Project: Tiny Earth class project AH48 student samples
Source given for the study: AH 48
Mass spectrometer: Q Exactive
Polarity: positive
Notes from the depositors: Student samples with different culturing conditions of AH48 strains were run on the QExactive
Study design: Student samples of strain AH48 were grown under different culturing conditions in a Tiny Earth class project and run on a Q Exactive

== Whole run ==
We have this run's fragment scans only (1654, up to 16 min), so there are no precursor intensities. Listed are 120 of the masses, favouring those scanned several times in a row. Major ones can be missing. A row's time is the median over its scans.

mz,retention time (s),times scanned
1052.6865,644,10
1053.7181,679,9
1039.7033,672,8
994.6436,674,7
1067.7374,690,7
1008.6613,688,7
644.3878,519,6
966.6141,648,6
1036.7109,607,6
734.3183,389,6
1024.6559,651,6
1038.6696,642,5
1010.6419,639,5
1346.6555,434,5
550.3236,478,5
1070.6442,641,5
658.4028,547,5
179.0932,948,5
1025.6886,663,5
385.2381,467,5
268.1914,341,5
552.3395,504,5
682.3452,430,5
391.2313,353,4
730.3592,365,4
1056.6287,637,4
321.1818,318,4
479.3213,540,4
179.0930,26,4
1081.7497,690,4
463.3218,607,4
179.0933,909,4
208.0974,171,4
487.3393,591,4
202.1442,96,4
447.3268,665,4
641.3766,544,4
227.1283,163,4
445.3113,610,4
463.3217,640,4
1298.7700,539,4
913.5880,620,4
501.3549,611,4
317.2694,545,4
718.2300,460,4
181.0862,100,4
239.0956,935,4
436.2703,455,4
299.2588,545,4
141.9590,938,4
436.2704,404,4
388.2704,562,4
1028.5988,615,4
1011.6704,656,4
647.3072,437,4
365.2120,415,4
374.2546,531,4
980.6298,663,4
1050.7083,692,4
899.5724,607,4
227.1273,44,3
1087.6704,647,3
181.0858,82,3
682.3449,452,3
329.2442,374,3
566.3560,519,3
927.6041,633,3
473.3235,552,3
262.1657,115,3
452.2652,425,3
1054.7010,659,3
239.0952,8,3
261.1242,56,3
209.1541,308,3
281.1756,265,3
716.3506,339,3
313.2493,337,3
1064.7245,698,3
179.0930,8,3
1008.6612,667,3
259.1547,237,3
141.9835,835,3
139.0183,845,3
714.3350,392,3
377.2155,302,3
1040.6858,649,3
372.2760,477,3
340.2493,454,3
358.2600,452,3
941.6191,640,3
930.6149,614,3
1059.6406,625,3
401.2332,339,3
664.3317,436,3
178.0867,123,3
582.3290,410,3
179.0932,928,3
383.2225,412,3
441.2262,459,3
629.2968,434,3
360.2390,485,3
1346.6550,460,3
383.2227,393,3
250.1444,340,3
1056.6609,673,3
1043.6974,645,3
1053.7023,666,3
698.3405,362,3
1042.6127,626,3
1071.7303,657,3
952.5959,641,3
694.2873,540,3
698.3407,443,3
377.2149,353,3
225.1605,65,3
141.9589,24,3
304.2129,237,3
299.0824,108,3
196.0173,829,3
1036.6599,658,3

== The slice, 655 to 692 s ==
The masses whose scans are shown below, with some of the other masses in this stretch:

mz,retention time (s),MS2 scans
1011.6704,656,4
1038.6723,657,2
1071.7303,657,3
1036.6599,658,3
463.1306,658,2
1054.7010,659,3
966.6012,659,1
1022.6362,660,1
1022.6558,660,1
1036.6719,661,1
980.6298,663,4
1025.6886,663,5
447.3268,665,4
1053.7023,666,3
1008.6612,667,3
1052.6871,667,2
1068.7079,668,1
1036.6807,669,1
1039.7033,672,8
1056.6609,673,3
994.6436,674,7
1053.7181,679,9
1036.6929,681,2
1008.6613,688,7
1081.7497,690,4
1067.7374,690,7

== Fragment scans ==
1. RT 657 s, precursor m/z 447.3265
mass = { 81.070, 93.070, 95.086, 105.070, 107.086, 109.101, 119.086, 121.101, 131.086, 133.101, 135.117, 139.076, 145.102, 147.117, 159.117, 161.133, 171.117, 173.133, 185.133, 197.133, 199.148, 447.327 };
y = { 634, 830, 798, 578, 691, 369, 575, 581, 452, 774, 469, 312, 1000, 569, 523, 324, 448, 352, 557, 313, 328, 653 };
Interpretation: Precursor ion composition C31H43O2+; no structure assigned.
Peaks: 81.070 C6H9+ | 93.070 C7H9+ | 95.086 C7H11+ | 105.070 C8H9+ | 107.086 C8H11+ | 109.101 C8H13+ | 119.086 C9H11+ | 121.101 C9H13+ | 131.086 C10H11+ | 133.101 C10H13+ | 135.117 C10H15+ | 139.076 C8H11O2+ | 145.102 C11H13+ | 147.117 C11H15+ | 159.117 C12H15+ | 161.133 C12H17+ | 171.117 C13H15+ | 173.133 C13H17+ | 185.133 C14H17+ | 197.133 C15H17+ | 199.148 C15H19+ | 447.327 precursor

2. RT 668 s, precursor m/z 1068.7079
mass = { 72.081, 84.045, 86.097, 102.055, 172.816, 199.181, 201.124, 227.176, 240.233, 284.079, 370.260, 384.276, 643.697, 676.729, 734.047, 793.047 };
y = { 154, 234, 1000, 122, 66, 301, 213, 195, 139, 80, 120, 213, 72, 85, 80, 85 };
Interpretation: Low-mass fragments fit 102.055 C4H8NO2+, 86.097 C5H12N+, 84.045 C4H6NO+, 72.081 C4H10N+. No confident formula. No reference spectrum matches.

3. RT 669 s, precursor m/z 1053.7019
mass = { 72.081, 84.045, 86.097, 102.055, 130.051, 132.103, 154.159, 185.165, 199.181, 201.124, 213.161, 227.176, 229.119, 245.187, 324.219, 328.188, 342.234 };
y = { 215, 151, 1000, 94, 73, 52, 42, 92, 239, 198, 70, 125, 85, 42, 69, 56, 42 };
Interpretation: Low-mass fragments fit 132.103 C6H14NO2+, 130.051 C5H8NO3+, 102.055 C4H8NO2+, 86.097 C5H12N+, 84.045 C4H6NO+, 72.081 C4H10N+. No confident formula. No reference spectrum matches.

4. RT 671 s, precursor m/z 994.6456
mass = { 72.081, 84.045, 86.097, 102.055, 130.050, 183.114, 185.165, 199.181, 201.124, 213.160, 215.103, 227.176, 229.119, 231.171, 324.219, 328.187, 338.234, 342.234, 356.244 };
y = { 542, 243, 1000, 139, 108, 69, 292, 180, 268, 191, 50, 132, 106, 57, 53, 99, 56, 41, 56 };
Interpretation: Tentatively CC(C)CCCCCCCC1CC(=O)NC(CCC(=O)O)C(=O)NC(CC(C)C)C(=O)NC(CC(C)C)C(=O)NC(C(C)C)C(=O)NC(CC(=O)O)C(=O)NC(CC(C)C)C(=O)NC(C(C)C)C(=O)O1 or a related isomer (C50H87N7O13, [M+H]+). Estimated probability 0.53.
Ranked candidates for C50H87N7O13 [M+H]+: CC(C)CCCCCCCC1CC(=O)NC(CCC(=O)O)C(=O)NC(CC(C)C)C(=O)NC(CC(C)C)C(=O)NC(C(C)C)C(=O)NC(CC(=O)O)C(=O)NC(CC(C)C)C(=O)NC(C(C)C)C(=O)O1 (0.26) | CCC(C)CCCCCCC1CC(=O)NC(CCC(=O)O)C(=O)NC(CC(C)C)C(=O)NC(CC(C)C)C(=O)NC(C(C)C)C(=O)NC(CC(=O)O)C(=O)NC(CC(C)C)C(=O)NC(C(C)C)C(=O)O1 (0.04) | none of these (0.70)
Peaks: 72.081 C4H10N+ | 84.045 C4H6NO+ | 86.097 C5H12N+ | 102.055 C4H8NO2+ | 130.050 C5H8NO3+ | 183.114 C9H15N2O2+ | 185.165 C10H21N2O+ | 199.181 C11H23N2O+ | 201.124 C9H17N2O3+ | 213.160 C11H21N2O2+ | 215.103 C9H15N2O4+ | 227.176 C12H23N2O2+ | 229.119 C10H17N2O4+ | 231.171 C11H23N2O3+ | 328.187 C15H26N3O5+ | 356.244 C19H34NO5+

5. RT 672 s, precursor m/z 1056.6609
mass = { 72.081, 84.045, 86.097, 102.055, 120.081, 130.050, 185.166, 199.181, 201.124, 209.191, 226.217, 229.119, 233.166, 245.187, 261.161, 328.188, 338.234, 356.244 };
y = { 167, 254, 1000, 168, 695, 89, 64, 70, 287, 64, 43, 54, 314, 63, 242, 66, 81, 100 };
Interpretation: Low-mass fragments fit 130.050 C5H8NO3+, 120.081 C8H10N+, 102.055 C4H8NO2+, 86.097 C5H12N+, 84.045 C4H6NO+, 72.081 C4H10N+. No confident formula. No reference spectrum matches.

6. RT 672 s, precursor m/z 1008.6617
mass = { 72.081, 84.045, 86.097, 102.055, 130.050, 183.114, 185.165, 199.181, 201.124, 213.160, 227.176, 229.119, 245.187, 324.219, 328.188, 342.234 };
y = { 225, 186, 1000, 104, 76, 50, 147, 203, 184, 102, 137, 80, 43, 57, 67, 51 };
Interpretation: Likely formula C51H89N7O13 ([M+H]+, ion C51H90N7O13+). Estimated probability 0.97. Likely class: Peptidomimetics.
Ranked candidates for C51H89N7O13 [M+H]+: CC(C)CCCCCCCCC1CC(=O)NC(CCC(=O)O)C(=O)NC(CC(C)C)C(=O)NC(CC(C)C)C(=O)NC(C(C)C)C(=O)NC(CC(=O)O)C(=O)NC(CC(C)C)C(=O)NC(C(C)C)C(=O)O1 (0.27) | CCCCCCCCCCCC1CC(=O)NC(CCC(=O)O)C(=O)NC(CC(C)C)C(=O)NC(CC(C)C)C(=O)NC(C(C)C)C(=O)NC(CC(=O)O)C(=O)NC(CC(C)C)C(=O)NC(C(C)C)C(=O)O1 (in silico) (0.05) | CCC(C)CCCCCCCC1CC(=O)NC(CCC(=O)O)C(=O)NC(CC(C)C)C(=O)NC(CC(C)C)C(=O)NC(C(C)C)C(=O)NC(CC(=O)O)C(=O)NC(CC(C)C)C(=O)NC(C(C)C)C(=O)O1 (0.04) | none of these (0.64)
Peaks: 72.081 C4H10N+ | 84.045 C4H6NO+ | 86.097 C5H12N+ | 102.055 C4H8NO2+ | 130.050 C5H8NO3+ | 183.114 C9H15N2O2+ | 185.165 C10H21N2O+ | 199.181 C11H23N2O+ | 201.124 C9H17N2O3+ | 213.160 C11H21N2O2+ | 227.176 C12H23N2O2+ | 245.187 C12H25N2O3+

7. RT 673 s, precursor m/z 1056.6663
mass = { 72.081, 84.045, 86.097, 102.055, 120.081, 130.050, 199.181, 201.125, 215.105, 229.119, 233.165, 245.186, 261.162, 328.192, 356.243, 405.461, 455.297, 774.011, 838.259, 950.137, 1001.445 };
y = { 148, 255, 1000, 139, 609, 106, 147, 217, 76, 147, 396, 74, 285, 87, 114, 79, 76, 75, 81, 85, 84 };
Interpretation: Low-mass fragments fit 130.050 C5H8NO3+, 120.081 C8H10N+, 102.055 C4H8NO2+, 86.097 C5H12N+, 84.045 C4H6NO+, 72.081 C4H10N+. No confident formula. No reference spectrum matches.

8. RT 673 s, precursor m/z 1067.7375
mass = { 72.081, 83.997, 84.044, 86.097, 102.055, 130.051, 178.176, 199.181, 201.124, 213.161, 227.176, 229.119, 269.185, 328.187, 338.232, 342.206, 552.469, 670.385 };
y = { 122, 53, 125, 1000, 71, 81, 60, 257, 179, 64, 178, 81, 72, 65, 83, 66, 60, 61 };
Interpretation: Likely formula C54H95N7O13 ([M+NH4]+, ion C54H99N8O13+). Estimated probability 0.97. Likely class: Peptidomimetics.
Ranked candidates for C54H95N7O13 [M+NH4]+: Surfactin D, CC(C)CCCCCCCCCCC1CC(=O)NC(CCC(=O)O)C(=O)NC(CC(C)C)C(=O)NC(CC(C)C)C(=O)NC(C(C)C)C(=O)NC(CC(=O)O)C(=O)NC(CC(C)C)C(=O)NC(CC(C)C)C(=O)O1 (0.15) | CCC(C)CCCCCCCCCC1CC(=O)NC(CC(=O)O)C(=O)NC(CC(C)C)C(=O)NC(CC(C)C)C(=O)NC(C(C)C)C(=O)NC(CCC(=O)O)C(=O)NC(CC(C)C)C(=O)NC(CC(C)C)C(=O)O1 (0.09) | CCCCCCCCCCCCCC1CC(=O)NC(CCC(=O)O)C(=O)NC(CC(C)C)C(=O)NC(CC(C)C)C(=O)NC(C(C)C)C(=O)NC(CC(=O)O)C(=O)NC(CC(C)C)C(=O)NC(CC(C)C)C(=O)O1 (in silico) (0.03) | none of these (0.73)
Peaks: 72.081 C4H10N+ | 84.044 C4H6NO+ | 86.097 C5H12N+ | 102.055 C4H8NO2+ | 130.051 C5H8NO3+ | 199.181 C11H23N2O+ | 201.124 C9H17N2O3+ | 213.161 C11H21N2O2+ | 227.176 C12H23N2O2+ | 229.119 C10H17N2O4+ | 328.187 C15H26N3O5+ | 338.232 C15H28N7O2+

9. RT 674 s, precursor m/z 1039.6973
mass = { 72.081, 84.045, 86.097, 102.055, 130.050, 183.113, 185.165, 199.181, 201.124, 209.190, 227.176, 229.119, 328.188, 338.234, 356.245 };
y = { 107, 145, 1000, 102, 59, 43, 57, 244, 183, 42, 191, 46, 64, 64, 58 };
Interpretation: Low-mass fragments fit 130.050 C5H8NO3+, 102.055 C4H8NO2+, 86.097 C5H12N+, 84.045 C4H6NO+, 72.081 C4H10N+. No confident formula. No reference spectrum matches.

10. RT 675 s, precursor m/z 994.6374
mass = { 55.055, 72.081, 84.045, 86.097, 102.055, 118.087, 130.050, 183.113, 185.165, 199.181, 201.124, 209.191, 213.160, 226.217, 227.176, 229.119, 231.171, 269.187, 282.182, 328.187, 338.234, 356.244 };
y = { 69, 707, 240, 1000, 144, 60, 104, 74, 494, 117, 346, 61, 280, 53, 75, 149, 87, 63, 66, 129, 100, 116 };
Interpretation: Low-mass fragments fit 130.050 C5H8NO3+, 118.087 C5H12NO2+, 102.055 C4H8NO2+, 86.097 C5H12N+, 84.045 C4H6NO+, 72.081 C4H10N+, 55.055 C4H7+. No confident formula. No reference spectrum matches.

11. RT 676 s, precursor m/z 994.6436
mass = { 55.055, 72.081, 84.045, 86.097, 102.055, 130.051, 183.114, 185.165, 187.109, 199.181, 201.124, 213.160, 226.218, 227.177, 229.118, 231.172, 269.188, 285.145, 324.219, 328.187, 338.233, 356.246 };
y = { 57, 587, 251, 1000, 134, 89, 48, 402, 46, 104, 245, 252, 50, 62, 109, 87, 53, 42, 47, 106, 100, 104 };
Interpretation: Tentatively CC(C)CCCCCCCC1CC(=O)NC(CCC(=O)O)C(=O)NC(CC(C)C)C(=O)NC(CC(C)C)C(=O)NC(C(C)C)C(=O)NC(CC(=O)O)C(=O)NC(CC(C)C)C(=O)NC(C(C)C)C(=O)O1 or a related isomer (C50H87N7O13, [M+H]+). Estimated probability 0.53. Likely class: Peptidomimetics.
Ranked candidates for C50H87N7O13 [M+H]+: CC(C)CCCCCCCC1CC(=O)NC(CCC(=O)O)C(=O)NC(CC(C)C)C(=O)NC(CC(C)C)C(=O)NC(C(C)C)C(=O)NC(CC(=O)O)C(=O)NC(CC(C)C)C(=O)NC(C(C)C)C(=O)O1 (0.26) | CCC(C)CCCCCCC1CC(=O)NC(CCC(=O)O)C(=O)NC(CC(C)C)C(=O)NC(CC(C)C)C(=O)NC(C(C)C)C(=O)NC(CC(=O)O)C(=O)NC(CC(C)C)C(=O)NC(C(C)C)C(=O)O1 (0.04) | none of these (0.70)
Peaks: 55.055 C4H7+ | 72.081 C4H10N+ | 84.045 C4H6NO+ | 86.097 C5H12N+ | 102.055 C4H8NO2+ | 130.051 C5H8NO3+ | 183.114 C9H15N2O2+ | 185.165 C10H21N2O+ | 187.109 C8H15N2O3+ | 199.181 C11H23N2O+ | 201.124 C9H17N2O3+ | 213.160 C11H21N2O2+ | 226.218 C14H28NO+ | 227.177 C12H23N2O2+ | 229.118 C10H17N2O4+ | 231.172 C11H23N2O3+ | 324.219 C19H26N5+ | 328.187 C15H26N3O5+ | 338.233 C19H32NO4+

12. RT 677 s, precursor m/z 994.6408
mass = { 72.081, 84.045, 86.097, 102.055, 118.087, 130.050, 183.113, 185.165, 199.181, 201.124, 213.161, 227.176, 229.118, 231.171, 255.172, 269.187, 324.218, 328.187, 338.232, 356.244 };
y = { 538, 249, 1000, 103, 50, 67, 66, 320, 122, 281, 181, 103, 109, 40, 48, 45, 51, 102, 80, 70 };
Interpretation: Tentatively CC(C)CCCCCCCC1CC(=O)NC(CCC(=O)O)C(=O)NC(CC(C)C)C(=O)NC(CC(C)C)C(=O)NC(C(C)C)C(=O)NC(CC(=O)O)C(=O)NC(CC(C)C)C(=O)NC(C(C)C)C(=O)O1 or a related isomer (C50H87N7O13, [M+H]+). Estimated probability 0.53. Likely class: Peptidomimetics.
Ranked candidates for C50H87N7O13 [M+H]+: CC(C)CCCCCCCC1CC(=O)NC(CCC(=O)O)C(=O)NC(CC(C)C)C(=O)NC(CC(C)C)C(=O)NC(C(C)C)C(=O)NC(CC(=O)O)C(=O)NC(CC(C)C)C(=O)NC(C(C)C)C(=O)O1 (0.26) | CCC(C)CCCCCCC1CC(=O)NC(CCC(=O)O)C(=O)NC(CC(C)C)C(=O)NC(CC(C)C)C(=O)NC(C(C)C)C(=O)NC(CC(=O)O)C(=O)NC(CC(C)C)C(=O)NC(C(C)C)C(=O)O1 (0.04) | none of these (0.70)
Peaks: 72.081 C4H10N+ | 84.045 C4H6NO+ | 86.097 C5H12N+ | 102.055 C4H8NO2+ | 118.087 C5H12NO2+ | 130.050 C5H8NO3+ | 183.113 C9H15N2O2+ | 185.165 C10H21N2O+ | 199.181 C11H23N2O+ | 201.124 C9H17N2O3+ | 213.161 C11H21N2O2+ | 227.176 C12H23N2O2+ | 229.118 C10H17N2O4+ | 231.171 C11H23N2O3+ | 255.172 C13H23N2O3+ | 269.187 C14H25N2O3+

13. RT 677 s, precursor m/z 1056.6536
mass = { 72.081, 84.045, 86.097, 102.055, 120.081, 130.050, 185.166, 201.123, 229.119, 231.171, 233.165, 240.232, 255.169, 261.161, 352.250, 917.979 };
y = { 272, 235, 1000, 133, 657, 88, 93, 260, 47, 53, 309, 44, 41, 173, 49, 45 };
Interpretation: Low-mass fragments fit 130.050 C5H8NO3+, 120.081 C8H10N+, 102.055 C4H8NO2+, 86.097 C5H12N+, 84.045 C4H6NO+, 72.081 C4H10N+. No confident formula. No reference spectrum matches.

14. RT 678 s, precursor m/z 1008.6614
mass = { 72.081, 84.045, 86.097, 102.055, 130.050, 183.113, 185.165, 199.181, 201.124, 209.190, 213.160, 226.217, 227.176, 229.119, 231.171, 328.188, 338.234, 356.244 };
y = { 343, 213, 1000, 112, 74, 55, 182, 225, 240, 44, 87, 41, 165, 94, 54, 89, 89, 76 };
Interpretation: Likely formula C51H89N7O13 ([M+H]+, ion C51H90N7O13+). Estimated probability 0.98. Likely class: Peptidomimetics.
Ranked candidates for C51H89N7O13 [M+H]+: CC(C)CCCCCCCCC1CC(=O)NC(CCC(=O)O)C(=O)NC(CC(C)C)C(=O)NC(CC(C)C)C(=O)NC(C(C)C)C(=O)NC(CC(=O)O)C(=O)NC(CC(C)C)C(=O)NC(C(C)C)C(=O)O1 (0.27) | CCCCCCCCCCCC1CC(=O)NC(CCC(=O)O)C(=O)NC(CC(C)C)C(=O)NC(CC(C)C)C(=O)NC(C(C)C)C(=O)NC(CC(=O)O)C(=O)NC(CC(C)C)C(=O)NC(C(C)C)C(=O)O1 (in silico) (0.05) | CCC(C)CCCCCCCC1CC(=O)NC(CCC(=O)O)C(=O)NC(CC(C)C)C(=O)NC(CC(C)C)C(=O)NC(C(C)C)C(=O)NC(CC(=O)O)C(=O)NC(CC(C)C)C(=O)NC(C(C)C)C(=O)O1 (0.04) | none of these (0.64)
Peaks: 72.081 C4H10N+ | 84.045 C4H6NO+ | 86.097 C5H12N+ | 102.055 C4H8NO2+ | 130.050 C5H8NO3+ | 183.113 C9H15N2O2+ | 185.165 C10H21N2O+ | 199.181 C11H23N2O+ | 201.124 C9H17N2O3+ | 209.190 C14H25O+ | 213.160 C11H21N2O2+ | 226.217 C14H28NO+ | 227.176 C12H23N2O2+ | 229.119 C10H17N2O4+ | 231.171 C11H23N2O3+

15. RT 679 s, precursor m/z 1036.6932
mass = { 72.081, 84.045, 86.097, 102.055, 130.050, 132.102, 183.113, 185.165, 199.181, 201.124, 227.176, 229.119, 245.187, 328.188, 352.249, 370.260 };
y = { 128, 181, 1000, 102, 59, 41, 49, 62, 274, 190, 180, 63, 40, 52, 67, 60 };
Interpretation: Likely formula C53H93N7O13 ([M+H]+, ion C53H94N7O13+). Estimated probability 0.99. Likely class: Peptidomimetics.
Peaks: 72.081 C4H10N+ | 84.045 C4H6NO+ | 86.097 C5H12N+ | 102.055 C4H8NO2+ | 130.050 C5H8NO3+ | 132.102 C6H14NO2+ | 183.113 C9H15N2O2+ | 185.165 C10H21N2O+ | 199.181 C11H23N2O+ | 201.124 C9H17N2O3+ | 227.176 C12H23N2O2+ | 229.119 C10H17N2O4+ | 245.187 C12H25N2O3+

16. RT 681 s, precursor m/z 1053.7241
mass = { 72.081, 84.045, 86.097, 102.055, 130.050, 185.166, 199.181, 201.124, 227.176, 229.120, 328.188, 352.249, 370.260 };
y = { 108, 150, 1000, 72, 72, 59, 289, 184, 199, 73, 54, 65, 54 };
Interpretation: Tentatively CCCCCCCCCCCCC1CC(=O)NC(CCC(=O)O)C(=O)NC(CC(C)C)C(=O)NC(CC(C)C)C(=O)NC(C(C)C)C(=O)NC(CC(=O)O)C(=O)NC(CC(C)C)C(=O)NC(CC(C)C)C(=O)O1 or a related isomer (C53H93N7O13, [M+NH4]+). Estimated probability 0.52.
Ranked candidates for C53H93N7O13 [M+NH4]+: CCCCCCCCCCCCC1CC(=O)NC(CCC(=O)O)C(=O)NC(CC(C)C)C(=O)NC(CC(C)C)C(=O)NC(C(C)C)C(=O)NC(CC(=O)O)C(=O)NC(CC(C)C)C(=O)NC(CC(C)C)C(=O)O1 (0.06) | Surfactin C, CC(C)CCCCCCCCCC1CC(O)=NC(CCC(=O)O)C(O)=NC(CC(C)C)C(O)=NC(CC(C)C)C(O)=NC(C(C)C)C(O)=NC(CC(=O)O)C(O)=NC(CC(C)C)C(O)=NC(CC(C)C)C(=O)O1 (0.06) | none of these (0.88)
Peaks: 72.081 C4H10N+ | 84.045 C4H6NO+ | 86.097 C5H12N+ | 102.055 C4H8NO2+ | 130.050 C5H8NO3+ | 185.166 C10H21N2O+ | 199.181 C11H23N2O+ | 201.124 C9H17N2O3+ | 227.176 C12H23N2O2+

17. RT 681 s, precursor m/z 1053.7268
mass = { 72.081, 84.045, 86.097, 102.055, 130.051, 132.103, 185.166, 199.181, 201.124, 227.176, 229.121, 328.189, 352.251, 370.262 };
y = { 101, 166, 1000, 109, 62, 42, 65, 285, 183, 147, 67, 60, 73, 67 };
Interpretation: Low-mass fragments fit 130.051 C5H8NO3+, 102.055 C4H8NO2+, 86.097 C5H12N+, 84.045 C4H6NO+, 72.081 C4H10N+. No confident formula. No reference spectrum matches.

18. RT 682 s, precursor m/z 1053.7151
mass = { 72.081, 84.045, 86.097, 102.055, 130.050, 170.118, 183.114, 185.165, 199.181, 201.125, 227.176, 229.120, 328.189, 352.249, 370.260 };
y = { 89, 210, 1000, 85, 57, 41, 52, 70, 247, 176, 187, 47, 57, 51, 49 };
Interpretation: Tentatively CCCCCCCCCCCCC1CC(=O)NC(CCC(=O)O)C(=O)NC(CC(C)C)C(=O)NC(CC(C)C)C(=O)NC(C(C)C)C(=O)NC(CC(=O)O)C(=O)NC(CC(C)C)C(=O)NC(CC(C)C)C(=O)O1 or a related isomer (C53H93N7O13, [M+NH4]+). Estimated probability 0.52.
Ranked candidates for C53H93N7O13 [M+NH4]+: CCCCCCCCCCCCC1CC(=O)NC(CCC(=O)O)C(=O)NC(CC(C)C)C(=O)NC(CC(C)C)C(=O)NC(C(C)C)C(=O)NC(CC(=O)O)C(=O)NC(CC(C)C)C(=O)NC(CC(C)C)C(=O)O1 (0.06) | Surfactin C, CC(C)CCCCCCCCCC1CC(O)=NC(CCC(=O)O)C(O)=NC(CC(C)C)C(O)=NC(CC(C)C)C(O)=NC(C(C)C)C(O)=NC(CC(=O)O)C(O)=NC(CC(C)C)C(O)=NC(CC(C)C)C(=O)O1 (0.06) | none of these (0.88)
Peaks: 72.081 C4H10N+ | 84.045 C4H6NO+ | 86.097 C5H12N+ | 102.055 C4H8NO2+ | 130.050 C5H8NO3+ | 170.118 C9H16NO2+ | 183.114 C9H15N2O2+ | 185.165 C10H21N2O+ | 199.181 C11H23N2O+ | 201.125 C9H17N2O3+ | 227.176 C12H23N2O2+ | 352.249 C20H34NO4+

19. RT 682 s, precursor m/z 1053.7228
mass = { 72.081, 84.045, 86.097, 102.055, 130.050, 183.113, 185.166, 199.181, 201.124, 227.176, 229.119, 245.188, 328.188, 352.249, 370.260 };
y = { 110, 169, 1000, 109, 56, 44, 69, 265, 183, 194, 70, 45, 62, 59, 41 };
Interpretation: Tentatively CCCCCCCCCCCCC1CC(=O)NC(CCC(=O)O)C(=O)NC(CC(C)C)C(=O)NC(CC(C)C)C(=O)NC(C(C)C)C(=O)NC(CC(=O)O)C(=O)NC(CC(C)C)C(=O)NC(CC(C)C)C(=O)O1 or a related isomer (C53H93N7O13, [M+NH4]+). Estimated probability 0.52. Likely class: Peptidomimetics.
Ranked candidates for C53H93N7O13 [M+NH4]+: CCCCCCCCCCCCC1CC(=O)NC(CCC(=O)O)C(=O)NC(CC(C)C)C(=O)NC(CC(C)C)C(=O)NC(C(C)C)C(=O)NC(CC(=O)O)C(=O)NC(CC(C)C)C(=O)NC(CC(C)C)C(=O)O1 (0.06) | Surfactin C, CC(C)CCCCCCCCCC1CC(O)=NC(CCC(=O)O)C(O)=NC(CC(C)C)C(O)=NC(CC(C)C)C(O)=NC(C(C)C)C(O)=NC(CC(=O)O)C(O)=NC(CC(C)C)C(O)=NC(CC(C)C)C(=O)O1 (0.06) | none of these (0.88)
Peaks: 72.081 C4H10N+ | 84.045 C4H6NO+ | 86.097 C5H12N+ | 102.055 C4H8NO2+ | 130.050 C5H8NO3+ | 183.113 C9H15N2O2+ | 185.166 C10H21N2O+ | 199.181 C11H23N2O+ | 201.124 C9H17N2O3+ | 227.176 C12H23N2O2+ | 229.119 C10H17N2O4+ | 245.188 C12H25N2O3+ | 352.249 C20H34NO4+

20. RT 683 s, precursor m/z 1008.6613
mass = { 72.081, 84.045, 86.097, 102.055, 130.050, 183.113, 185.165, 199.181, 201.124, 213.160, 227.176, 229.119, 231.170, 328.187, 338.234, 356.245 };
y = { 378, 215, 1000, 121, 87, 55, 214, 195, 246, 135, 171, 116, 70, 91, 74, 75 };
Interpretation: Likely formula C51H89N7O13 ([M+H]+, ion C51H90N7O13+). Estimated probability 0.98. Likely class: Peptidomimetics.
Ranked candidates for C51H89N7O13 [M+H]+: CC(C)CCCCCCCCC1CC(=O)NC(CCC(=O)O)C(=O)NC(CC(C)C)C(=O)NC(CC(C)C)C(=O)NC(C(C)C)C(=O)NC(CC(=O)O)C(=O)NC(CC(C)C)C(=O)NC(C(C)C)C(=O)O1 (0.27) | CCCCCCCCCCCC1CC(=O)NC(CCC(=O)O)C(=O)NC(CC(C)C)C(=O)NC(CC(C)C)C(=O)NC(C(C)C)C(=O)NC(CC(=O)O)C(=O)NC(CC(C)C)C(=O)NC(C(C)C)C(=O)O1 (in silico) (0.05) | CCC(C)CCCCCCCC1CC(=O)NC(CCC(=O)O)C(=O)NC(CC(C)C)C(=O)NC(CC(C)C)C(=O)NC(C(C)C)C(=O)NC(CC(=O)O)C(=O)NC(CC(C)C)C(=O)NC(C(C)C)C(=O)O1 (0.04) | none of these (0.64)
Peaks: 72.081 C4H10N+ | 84.045 C4H6NO+ | 86.097 C5H12N+ | 102.055 C4H8NO2+ | 130.050 C5H8NO3+ | 183.113 C9H15N2O2+ | 185.165 C10H21N2O+ | 199.181 C11H23N2O+ | 201.124 C9H17N2O3+ | 213.160 C11H21N2O2+ | 227.176 C12H23N2O2+ | 229.119 C10H17N2O4+ | 231.170 C11H23N2O3+ | 328.187 C15H26N3O5+

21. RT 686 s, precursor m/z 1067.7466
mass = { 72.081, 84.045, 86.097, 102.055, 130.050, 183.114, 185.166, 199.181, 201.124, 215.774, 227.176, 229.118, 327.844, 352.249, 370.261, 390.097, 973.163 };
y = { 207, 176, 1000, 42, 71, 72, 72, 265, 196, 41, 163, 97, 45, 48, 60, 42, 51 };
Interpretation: Low-mass fragments fit 130.050 C5H8NO3+, 86.097 C5H12N+, 84.045 C4H6NO+, 72.081 C4H10N+. No confident formula. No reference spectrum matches.

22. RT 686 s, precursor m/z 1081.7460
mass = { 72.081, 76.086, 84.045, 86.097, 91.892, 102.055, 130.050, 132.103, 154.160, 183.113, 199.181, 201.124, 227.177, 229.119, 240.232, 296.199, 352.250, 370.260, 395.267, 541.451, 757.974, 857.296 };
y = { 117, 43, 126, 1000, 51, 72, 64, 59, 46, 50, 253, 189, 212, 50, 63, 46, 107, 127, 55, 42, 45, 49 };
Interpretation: Likely formula C55H97N7O13 ([M+NH4]+, ion C55H101N8O13+). Estimated probability 0.78.
Peaks: 72.081 C4H10N+ | 84.045 C4H6NO+ | 86.097 C5H12N+ | 102.055 C4H8NO2+ | 130.050 C5H8NO3+ | 132.103 C6H14NO2+ | 154.160 C10H20N+ | 183.113 C9H15N2O2+ | 199.181 C11H23N2O+ | 201.124 C9H17N2O3+ | 227.177 C12H23N2O2+ | 240.232 C15H30NO+

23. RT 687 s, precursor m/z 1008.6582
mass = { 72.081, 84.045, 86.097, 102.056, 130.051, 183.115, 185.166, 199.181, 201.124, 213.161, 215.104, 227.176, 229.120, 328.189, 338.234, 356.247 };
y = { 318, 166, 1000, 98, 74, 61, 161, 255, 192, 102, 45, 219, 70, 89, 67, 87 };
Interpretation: Likely formula C51H89N7O13 ([M+H]+, ion C51H90N7O13+). Estimated probability 0.96. Likely class: Peptidomimetics.
Ranked candidates for C51H89N7O13 [M+H]+: CC(C)CCCCCCCCC1CC(=O)NC(CCC(=O)O)C(=O)NC(CC(C)C)C(=O)NC(CC(C)C)C(=O)NC(C(C)C)C(=O)NC(CC(=O)O)C(=O)NC(CC(C)C)C(=O)NC(C(C)C)C(=O)O1 (0.27) | CCCCCCCCCCCC1CC(=O)NC(CCC(=O)O)C(=O)NC(CC(C)C)C(=O)NC(CC(C)C)C(=O)NC(C(C)C)C(=O)NC(CC(=O)O)C(=O)NC(CC(C)C)C(=O)NC(C(C)C)C(=O)O1 (in silico) (0.05) | CCC(C)CCCCCCCC1CC(=O)NC(CCC(=O)O)C(=O)NC(CC(C)C)C(=O)NC(CC(C)C)C(=O)NC(C(C)C)C(=O)NC(CC(=O)O)C(=O)NC(CC(C)C)C(=O)NC(C(C)C)C(=O)O1 (0.04) | none of these (0.64)
Peaks: 72.081 C4H10N+ | 84.045 C4H6NO+ | 86.097 C5H12N+ | 102.056 C4H8NO2+ | 130.051 C5H8NO3+ | 185.166 C10H21N2O+ | 199.181 C11H23N2O+ | 201.124 C9H17N2O3+ | 215.104 C10H11N6+ | 227.176 C12H23N2O2+ | 229.120 C11H13N6+ | 328.189 C16H22N7O+

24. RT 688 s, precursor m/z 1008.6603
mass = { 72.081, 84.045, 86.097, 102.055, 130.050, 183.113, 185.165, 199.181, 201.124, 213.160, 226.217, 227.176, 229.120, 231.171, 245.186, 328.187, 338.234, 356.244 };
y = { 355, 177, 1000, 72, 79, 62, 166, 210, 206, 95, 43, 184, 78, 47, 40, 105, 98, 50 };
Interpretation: Likely formula C51H89N7O13 ([M+H]+, ion C51H90N7O13+). Estimated probability 0.96. Likely class: Peptidomimetics.
Ranked candidates for C51H89N7O13 [M+H]+: CC(C)CCCCCCCCC1CC(=O)NC(CCC(=O)O)C(=O)NC(CC(C)C)C(=O)NC(CC(C)C)C(=O)NC(C(C)C)C(=O)NC(CC(=O)O)C(=O)NC(CC(C)C)C(=O)NC(C(C)C)C(=O)O1 (0.27) | CCCCCCCCCCCC1CC(=O)NC(CCC(=O)O)C(=O)NC(CC(C)C)C(=O)NC(CC(C)C)C(=O)NC(C(C)C)C(=O)NC(CC(=O)O)C(=O)NC(CC(C)C)C(=O)NC(C(C)C)C(=O)O1 (in silico) (0.05) | CCC(C)CCCCCCCC1CC(=O)NC(CCC(=O)O)C(=O)NC(CC(C)C)C(=O)NC(CC(C)C)C(=O)NC(C(C)C)C(=O)NC(CC(=O)O)C(=O)NC(CC(C)C)C(=O)NC(C(C)C)C(=O)O1 (0.04) | none of these (0.64)
Peaks: 72.081 C4H10N+ | 84.045 C4H6NO+ | 86.097 C5H12N+ | 102.055 C4H8NO2+ | 130.050 C5H8NO3+ | 183.113 C9H15N2O2+ | 185.165 C10H21N2O+ | 199.181 C11H23N2O+ | 201.124 C9H17N2O3+ | 213.160 C11H21N2O2+ | 226.217 C14H28NO+ | 227.176 C12H23N2O2+ | 231.171 C11H23N2O3+ | 245.186 C12H25N2O3+ | 328.187 C15H26N3O5+ | 356.244 C19H34NO5+

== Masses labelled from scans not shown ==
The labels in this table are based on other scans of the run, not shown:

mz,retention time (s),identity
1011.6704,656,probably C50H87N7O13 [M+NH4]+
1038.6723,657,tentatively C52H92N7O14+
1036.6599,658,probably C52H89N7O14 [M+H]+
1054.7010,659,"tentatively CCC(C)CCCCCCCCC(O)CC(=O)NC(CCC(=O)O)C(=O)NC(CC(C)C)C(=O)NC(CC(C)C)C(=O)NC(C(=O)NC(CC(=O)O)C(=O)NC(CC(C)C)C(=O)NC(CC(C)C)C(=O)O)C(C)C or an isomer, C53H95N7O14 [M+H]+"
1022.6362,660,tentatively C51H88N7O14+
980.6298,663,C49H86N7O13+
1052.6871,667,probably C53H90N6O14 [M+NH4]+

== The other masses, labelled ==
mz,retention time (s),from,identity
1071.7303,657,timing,probably [M+NH4]+ of the molecule that gives 1054.7010 (C53H95N7O14)
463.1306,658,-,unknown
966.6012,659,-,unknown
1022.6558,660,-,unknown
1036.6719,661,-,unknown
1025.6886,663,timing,probably [M+NH4]+ of the molecule that gives 1008.6612 (C51H89N7O13)
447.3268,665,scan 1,C31H43O2+
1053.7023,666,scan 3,unknown
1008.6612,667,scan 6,probably C51H89N7O13 [M+H]+
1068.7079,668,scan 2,unknown
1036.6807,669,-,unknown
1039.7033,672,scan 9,unknown
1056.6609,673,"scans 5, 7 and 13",unknown
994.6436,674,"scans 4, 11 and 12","tentatively CC(C)CCCCCCCC1CC(=O)NC(CCC(=O)O)C(=O)NC(CC(C)C)C(=O)NC(CC(C)C)C(=O)NC(C(C)C)C(=O)NC(CC(=O)O)C(=O)NC(CC(C)C)C(=O)NC(C(C)C)C(=O)O1 or an isomer, C50H87N7O13 [M+H]+"
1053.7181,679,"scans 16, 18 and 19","tentatively CCCCCCCCCCCCC1CC(=O)NC(CCC(=O)O)C(=O)NC(CC(C)C)C(=O)NC(CC(C)C)C(=O)NC(C(C)C)C(=O)NC(CC(=O)O)C(=O)NC(CC(C)C)C(=O)NC(CC(C)C)C(=O)O1 or an isomer, C53H93N7O13 [M+NH4]+"
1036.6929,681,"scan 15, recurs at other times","probably C53H93N7O13 [M+H]+ (perhaps background, or a peak's tail)"
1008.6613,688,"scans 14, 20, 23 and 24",probably C51H89N7O13 [M+H]+
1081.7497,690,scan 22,probably C55H97N7O13 [M+NH4]+
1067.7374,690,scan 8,probably C54H95N7O13 [M+NH4]+

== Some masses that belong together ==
- At 659 s, 2 masses probably come from one molecule, tentatively CCC(C)CCCCCCCCC(O)CC(=O)NC(CCC(=O)O)C(=O)NC(CC(C)C)C(=O)NC(CC(C)C)C(=O)NC(C(=O)NC(CC(=O)O)C(=O)NC(CC(C)C)C(=O)NC(CC(C)C)C(=O)O)C(C)C or an isomer (C53H95N7O14): 1054.7010 [M+H]+ and 1071.7303 [M+NH4]+.
- At 667 s, 2 masses probably come from one molecule, C51H89N7O13: 1008.6612 [M+H]+ and 1025.6886 [M+NH4]+.